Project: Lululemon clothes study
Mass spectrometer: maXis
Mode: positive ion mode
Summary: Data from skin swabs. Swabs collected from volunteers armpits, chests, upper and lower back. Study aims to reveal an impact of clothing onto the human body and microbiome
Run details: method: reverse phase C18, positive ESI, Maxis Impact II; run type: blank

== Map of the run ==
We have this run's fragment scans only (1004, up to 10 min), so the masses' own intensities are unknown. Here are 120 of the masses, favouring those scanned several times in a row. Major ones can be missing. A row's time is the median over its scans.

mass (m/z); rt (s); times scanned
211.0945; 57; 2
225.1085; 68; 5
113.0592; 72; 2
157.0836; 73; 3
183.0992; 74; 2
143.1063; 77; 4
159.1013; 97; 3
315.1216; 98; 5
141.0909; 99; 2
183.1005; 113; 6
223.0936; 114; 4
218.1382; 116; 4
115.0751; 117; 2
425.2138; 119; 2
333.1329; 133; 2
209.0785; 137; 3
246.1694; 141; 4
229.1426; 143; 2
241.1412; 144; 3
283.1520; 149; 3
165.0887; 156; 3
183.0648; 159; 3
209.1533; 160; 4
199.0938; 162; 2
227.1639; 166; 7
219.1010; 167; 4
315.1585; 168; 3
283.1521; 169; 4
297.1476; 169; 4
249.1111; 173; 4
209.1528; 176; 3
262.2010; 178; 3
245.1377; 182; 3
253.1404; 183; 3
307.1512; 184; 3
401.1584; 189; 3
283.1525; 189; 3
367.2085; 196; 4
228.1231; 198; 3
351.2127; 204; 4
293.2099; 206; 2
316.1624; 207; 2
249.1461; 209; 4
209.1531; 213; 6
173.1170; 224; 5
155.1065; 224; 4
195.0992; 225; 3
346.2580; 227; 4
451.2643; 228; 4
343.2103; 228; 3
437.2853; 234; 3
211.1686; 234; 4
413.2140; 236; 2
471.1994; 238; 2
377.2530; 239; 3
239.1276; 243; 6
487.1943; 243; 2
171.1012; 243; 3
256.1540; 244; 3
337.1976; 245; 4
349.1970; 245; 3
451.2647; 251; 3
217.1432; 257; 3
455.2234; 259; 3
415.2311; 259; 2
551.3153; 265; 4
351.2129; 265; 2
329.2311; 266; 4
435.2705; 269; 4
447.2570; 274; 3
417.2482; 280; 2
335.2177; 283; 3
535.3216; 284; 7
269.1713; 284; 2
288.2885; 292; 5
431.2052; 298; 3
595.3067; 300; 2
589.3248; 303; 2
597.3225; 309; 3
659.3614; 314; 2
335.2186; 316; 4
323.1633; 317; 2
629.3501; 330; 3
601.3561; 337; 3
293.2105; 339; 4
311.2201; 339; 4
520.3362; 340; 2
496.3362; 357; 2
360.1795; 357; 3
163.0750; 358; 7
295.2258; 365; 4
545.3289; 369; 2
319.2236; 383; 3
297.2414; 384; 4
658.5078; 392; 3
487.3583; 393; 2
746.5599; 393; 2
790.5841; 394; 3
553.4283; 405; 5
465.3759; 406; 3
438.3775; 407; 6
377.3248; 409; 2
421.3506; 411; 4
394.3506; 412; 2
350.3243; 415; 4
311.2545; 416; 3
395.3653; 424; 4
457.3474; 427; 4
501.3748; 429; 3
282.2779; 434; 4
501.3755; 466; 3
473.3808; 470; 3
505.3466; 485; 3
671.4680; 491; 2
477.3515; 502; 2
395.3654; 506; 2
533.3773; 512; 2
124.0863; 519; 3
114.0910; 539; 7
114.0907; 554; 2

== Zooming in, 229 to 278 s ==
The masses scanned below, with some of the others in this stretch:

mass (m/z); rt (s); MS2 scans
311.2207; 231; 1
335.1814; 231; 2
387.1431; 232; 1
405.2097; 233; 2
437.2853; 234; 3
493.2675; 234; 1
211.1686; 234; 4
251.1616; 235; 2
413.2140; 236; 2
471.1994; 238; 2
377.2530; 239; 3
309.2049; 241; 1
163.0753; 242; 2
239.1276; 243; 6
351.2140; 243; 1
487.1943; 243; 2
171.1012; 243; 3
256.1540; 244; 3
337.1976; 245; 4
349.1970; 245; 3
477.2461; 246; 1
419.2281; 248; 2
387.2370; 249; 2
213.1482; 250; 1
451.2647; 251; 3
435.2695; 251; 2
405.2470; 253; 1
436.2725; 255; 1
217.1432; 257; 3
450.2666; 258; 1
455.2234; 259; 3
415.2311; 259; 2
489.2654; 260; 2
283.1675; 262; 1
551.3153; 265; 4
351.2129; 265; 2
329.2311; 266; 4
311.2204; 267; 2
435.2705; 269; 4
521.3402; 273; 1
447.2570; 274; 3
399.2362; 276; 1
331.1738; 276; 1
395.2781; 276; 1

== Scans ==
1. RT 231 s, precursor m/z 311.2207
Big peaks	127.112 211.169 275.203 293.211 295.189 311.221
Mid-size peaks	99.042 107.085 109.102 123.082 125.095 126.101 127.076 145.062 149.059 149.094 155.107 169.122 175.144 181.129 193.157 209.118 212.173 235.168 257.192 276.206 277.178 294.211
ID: Tentative composition C18H31O4+.
Peak assignments: 99.042 C5H7O2+; 107.085 C8H11+; 109.102 C8H13+; 123.082 C8H11O+; 125.095 C8H13O+; 127.076 C7H11O2+; 127.112 C8H15O+; 149.059 C9H9O2+; 155.107 C9H15O2+; 169.122 C10H17O2+; 193.157 C13H21O+; 209.118 C12H17O3+; 211.169 C13H23O2+; 235.168 C15H23O2+ (C3H8O2 lost); 257.192 C18H25O+ (3 H2O lost); 275.203 C18H27O2+ (2 H2O lost); 277.178 C17H25O3+; 293.211 C18H29O3+ (H2O lost); 295.189 C17H27O4+ (CH4 lost); 311.221 precursor

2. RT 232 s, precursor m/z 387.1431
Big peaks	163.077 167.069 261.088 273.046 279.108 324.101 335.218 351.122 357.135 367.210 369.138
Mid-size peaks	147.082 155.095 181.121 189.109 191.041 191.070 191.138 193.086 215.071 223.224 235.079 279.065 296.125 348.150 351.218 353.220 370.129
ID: Tentative composition C21H23O7+.
Peak assignments: 147.082 C10H11O+; 163.077 C10H11O2+; 167.069 C9H11O3+; 181.121 C11H17O2+; 191.070 C11H11O3+; 193.086 C11H13O3+; 215.071 C13H11O3+; 235.079 C9H15O7+; 261.088 C18H13O2+; 351.122 C21H19O5+ (2 H2O lost); 357.135 C20H21O6+ (CH2O lost); 369.138 C21H21O6+ (H2O lost)

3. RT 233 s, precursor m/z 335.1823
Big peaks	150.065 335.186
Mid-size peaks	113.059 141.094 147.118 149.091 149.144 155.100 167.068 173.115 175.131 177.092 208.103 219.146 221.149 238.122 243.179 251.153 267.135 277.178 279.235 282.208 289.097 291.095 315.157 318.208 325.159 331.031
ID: Tentative composition C17H28NaO5+. This ion alone may not settle the call.

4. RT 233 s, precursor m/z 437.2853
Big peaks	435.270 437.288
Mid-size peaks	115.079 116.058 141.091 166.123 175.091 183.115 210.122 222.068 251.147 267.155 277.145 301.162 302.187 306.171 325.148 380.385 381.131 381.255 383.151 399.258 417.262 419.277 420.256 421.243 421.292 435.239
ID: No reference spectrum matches. Formula: undetermined. Neutral losses: NH3 to 420.256, H2O to 419.277.

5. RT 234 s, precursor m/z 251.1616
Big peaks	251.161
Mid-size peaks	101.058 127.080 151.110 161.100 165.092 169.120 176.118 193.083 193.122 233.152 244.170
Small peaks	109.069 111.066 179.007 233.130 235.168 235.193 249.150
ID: Composition C15H23O3+; not identified further. A better scan would help confirm this.

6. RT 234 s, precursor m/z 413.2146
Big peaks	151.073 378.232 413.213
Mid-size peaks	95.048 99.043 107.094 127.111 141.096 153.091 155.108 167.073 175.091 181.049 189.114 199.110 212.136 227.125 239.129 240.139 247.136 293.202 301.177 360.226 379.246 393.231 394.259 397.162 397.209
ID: Composition C19H34NaO8+; not identified further. This ion alone may not settle the call.

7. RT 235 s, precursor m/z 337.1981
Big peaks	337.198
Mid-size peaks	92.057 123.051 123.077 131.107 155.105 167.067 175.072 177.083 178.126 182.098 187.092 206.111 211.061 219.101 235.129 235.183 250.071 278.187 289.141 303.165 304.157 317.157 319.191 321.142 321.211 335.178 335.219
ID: Tentative composition C15H25N6O3+. A better scan would help confirm this.
Peak assignments: 123.077 C3H11N2O3+; 131.107 C7H15O2+; 175.072 C7H7N6+; 235.129 C10H15N6O+; 289.141 C13H17N6O2+; 319.191 C15H23N6O2+ (H2O lost); 337.198 precursor

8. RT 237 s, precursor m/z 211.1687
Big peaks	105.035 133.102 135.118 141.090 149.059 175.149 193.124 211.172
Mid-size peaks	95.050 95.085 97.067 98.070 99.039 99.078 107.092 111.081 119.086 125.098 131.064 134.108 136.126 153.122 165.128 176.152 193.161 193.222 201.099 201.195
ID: Composition C13H23O2+; not identified further.

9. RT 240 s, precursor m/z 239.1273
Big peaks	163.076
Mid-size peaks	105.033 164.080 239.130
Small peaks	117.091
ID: Ion C13H19O4+, likely [M+H]+ of C13H18O4; structure open. Class: Benzene and substituted derivatives.
Peak assignments: 105.033 C7H5O+; 117.091 C6H13O2+; 163.076 C10H11O2+ (C3H8O2 lost); 239.130 precursor

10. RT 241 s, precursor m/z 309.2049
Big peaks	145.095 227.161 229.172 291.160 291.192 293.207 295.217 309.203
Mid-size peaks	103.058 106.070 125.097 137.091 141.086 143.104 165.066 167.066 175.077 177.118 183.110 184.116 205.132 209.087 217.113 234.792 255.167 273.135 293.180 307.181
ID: Tentative composition C18H29O4+. A better scan would help confirm this. Some main peaks are unassigned, so the spectrum may be mixed.

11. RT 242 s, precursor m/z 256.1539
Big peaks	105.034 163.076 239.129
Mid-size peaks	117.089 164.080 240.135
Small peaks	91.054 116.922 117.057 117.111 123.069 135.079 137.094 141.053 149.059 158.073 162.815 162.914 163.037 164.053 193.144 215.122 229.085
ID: Comes out with scan 9, and the two masses fit one molecule, C13H18O4, as [M+H]+ there and [M+NH4]+ here. That would make the ion C13H22NO4+.
Peak assignments: 91.054 C7H7+; 105.034 C7H5O+; 117.089 C6H13O2+; 163.076 C10H11O2+; 239.129 C13H19O4+ (NH3 lost)

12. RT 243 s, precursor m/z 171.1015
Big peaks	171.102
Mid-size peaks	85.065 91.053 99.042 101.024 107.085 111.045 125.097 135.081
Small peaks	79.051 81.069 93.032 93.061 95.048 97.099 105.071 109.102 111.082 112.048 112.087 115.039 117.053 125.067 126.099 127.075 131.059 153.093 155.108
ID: Composition C9H15O3+; not identified further.
Peak assignments: 81.069 C6H9+ (C3H6O3 lost); 85.065 C5H9O+ (C4H6O2 lost); 91.053 C7H7+; 93.032 C6H5O+; 95.048 C6H7O+ (C3H8O2 lost); 97.099 C7H13+ (C2H2O3 lost); 99.042 C5H7O2+ (C4H8O lost); 101.024 C4H5O3+ (C5H10 lost); 105.071 C8H9+; 107.085 C8H11+ (CH2O2 + H2O lost); 109.102 C8H13+ (CH2O3 lost); 111.045 C6H7O2+ (C3H8O lost); 111.082 C7H11O+ (C2H4O2 lost); 115.039 C5H7O3+ (C4H8 lost); 117.053 C5H9O3+ (C4H6 lost); 125.097 C8H13O+ (CH2O2 lost); 127.075 C7H11O2+ (C2H4O lost); 135.081 C9H11O+ (2 H2O lost); 153.093 C9H13O2+ (H2O lost); 171.102 precursor

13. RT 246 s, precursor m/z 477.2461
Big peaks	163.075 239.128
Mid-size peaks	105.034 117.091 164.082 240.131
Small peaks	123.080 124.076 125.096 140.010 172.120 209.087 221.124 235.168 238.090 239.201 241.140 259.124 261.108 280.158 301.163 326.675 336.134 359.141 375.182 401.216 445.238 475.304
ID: Appears at about the same time as scan 9, and together they fit one molecule, C13H18O4, as [M+H]+ there and [2M+H]+ here. The ion is then C26H37O8+.
Peak assignments: 105.034 C7H5O+; 117.091 C6H13O2+; 163.075 C10H11O2+; 239.128 C13H19O4+; 401.216 C20H33O8+ (C6H4 lost)

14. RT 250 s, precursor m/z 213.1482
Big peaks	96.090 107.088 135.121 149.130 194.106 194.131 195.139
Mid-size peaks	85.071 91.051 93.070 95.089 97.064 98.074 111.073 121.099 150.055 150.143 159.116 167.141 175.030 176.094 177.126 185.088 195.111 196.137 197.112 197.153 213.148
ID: Composition C12H21O3+; not identified further. Some main peaks are unassigned, so the spectrum may be mixed.

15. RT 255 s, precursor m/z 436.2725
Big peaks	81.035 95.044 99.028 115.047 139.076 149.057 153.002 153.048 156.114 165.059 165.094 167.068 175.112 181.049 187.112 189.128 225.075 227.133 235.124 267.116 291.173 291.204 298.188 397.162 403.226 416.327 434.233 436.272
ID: Tentative composition C21H42NO6S+. This ion alone may not settle the call.
Peak assignments: 81.035 C5H5O+; 139.076 C8H11O2+; 153.002 C7H5O2S+; 165.059 C6H13O3S+; 165.094 C7H17O2S+; 175.112 C12H15O+; 181.049 C9H9O4+; 187.112 C13H15O+; 189.128 C13H17O+; 436.272 precursor

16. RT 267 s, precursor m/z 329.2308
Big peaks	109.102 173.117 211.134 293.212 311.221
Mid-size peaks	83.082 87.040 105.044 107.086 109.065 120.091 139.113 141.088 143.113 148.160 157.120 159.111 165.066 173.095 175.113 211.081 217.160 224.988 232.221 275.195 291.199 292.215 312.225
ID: Tentative composition C18H33O5+.
Peak assignments: 107.086 C8H11+; 109.065 C7H9O+; 109.102 C8H13+; 139.113 C9H15O+; 173.095 C12H13O+; 173.117 C9H17O3+; 175.113 C12H15O+; 211.134 C12H19O3+; 217.160 C15H21O+; 293.212 C18H29O3+ (2 H2O lost); 311.221 C18H31O4+ (H2O lost)

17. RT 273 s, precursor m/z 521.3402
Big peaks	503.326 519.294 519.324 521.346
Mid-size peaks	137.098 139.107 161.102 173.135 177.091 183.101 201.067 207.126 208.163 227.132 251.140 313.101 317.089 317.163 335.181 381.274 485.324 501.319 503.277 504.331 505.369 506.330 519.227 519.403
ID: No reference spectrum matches. Formula: undetermined. Neutral losses: 2 H2O to 485.324. By mass alone: 137.098 C9H13O+.

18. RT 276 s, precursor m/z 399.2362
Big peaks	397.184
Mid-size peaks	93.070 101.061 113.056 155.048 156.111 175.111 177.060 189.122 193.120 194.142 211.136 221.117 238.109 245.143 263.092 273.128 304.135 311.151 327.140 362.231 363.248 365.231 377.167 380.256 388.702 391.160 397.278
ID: Tentative composition C21H35O7+. This ion alone may not settle the call.

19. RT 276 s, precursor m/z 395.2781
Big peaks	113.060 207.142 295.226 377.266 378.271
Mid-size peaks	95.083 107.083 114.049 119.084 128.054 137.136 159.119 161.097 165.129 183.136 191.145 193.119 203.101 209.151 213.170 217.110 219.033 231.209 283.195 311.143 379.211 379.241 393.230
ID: Tentative composition C23H39O5+. Some main peaks are unassigned, so the spectrum may be mixed.

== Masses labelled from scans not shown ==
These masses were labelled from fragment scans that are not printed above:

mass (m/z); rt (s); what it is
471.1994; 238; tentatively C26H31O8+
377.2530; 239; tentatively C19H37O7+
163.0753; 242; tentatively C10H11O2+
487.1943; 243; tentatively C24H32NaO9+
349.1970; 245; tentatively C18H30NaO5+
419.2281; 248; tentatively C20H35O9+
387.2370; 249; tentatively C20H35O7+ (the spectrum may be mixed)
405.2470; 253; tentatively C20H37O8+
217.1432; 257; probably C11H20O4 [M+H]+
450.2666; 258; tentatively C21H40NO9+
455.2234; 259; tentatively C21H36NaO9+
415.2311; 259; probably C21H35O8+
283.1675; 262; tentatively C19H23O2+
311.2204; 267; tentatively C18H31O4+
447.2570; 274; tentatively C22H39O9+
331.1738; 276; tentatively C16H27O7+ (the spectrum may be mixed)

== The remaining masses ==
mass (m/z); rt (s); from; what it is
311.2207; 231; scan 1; tentatively C18H31O4+
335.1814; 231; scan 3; tentatively C17H28NaO5+
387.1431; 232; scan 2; tentatively C21H23O7+
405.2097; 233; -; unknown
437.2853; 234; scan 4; unknown
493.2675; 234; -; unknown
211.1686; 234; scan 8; probably C13H23O2+
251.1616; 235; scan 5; probably C15H23O3+
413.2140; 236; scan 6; probably C19H34NaO8+
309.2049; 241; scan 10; tentatively C18H29O4+ (the spectrum may be mixed)
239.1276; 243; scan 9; probably C13H18O4 [M+H]+
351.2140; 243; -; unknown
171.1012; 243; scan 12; C9H15O3+
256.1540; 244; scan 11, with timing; probably [M+NH4]+ of the molecule that gives 239.1276 (C13H18O4)
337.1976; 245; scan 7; tentatively C15H25N6O3+
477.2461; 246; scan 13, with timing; probably [2M+H]+ of the molecule that gives 239.1276 (C13H18O4)
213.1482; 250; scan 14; probably C12H21O3+ (the spectrum may be mixed)
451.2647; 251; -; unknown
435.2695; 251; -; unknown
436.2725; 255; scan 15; tentatively C21H42NO6S+
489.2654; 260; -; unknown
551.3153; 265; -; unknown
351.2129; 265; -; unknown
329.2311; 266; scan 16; tentatively C18H33O5+
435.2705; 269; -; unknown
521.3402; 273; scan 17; unknown
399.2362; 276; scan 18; tentatively C21H35O7+
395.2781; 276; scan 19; tentatively C23H39O5+ (the spectrum may be mixed)

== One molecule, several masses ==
- At 243 s, 3 masses probably come from one molecule, C13H18O4: 239.1276 [M+H]+, 256.1540 [M+NH4]+ and 477.2461 [2M+H]+.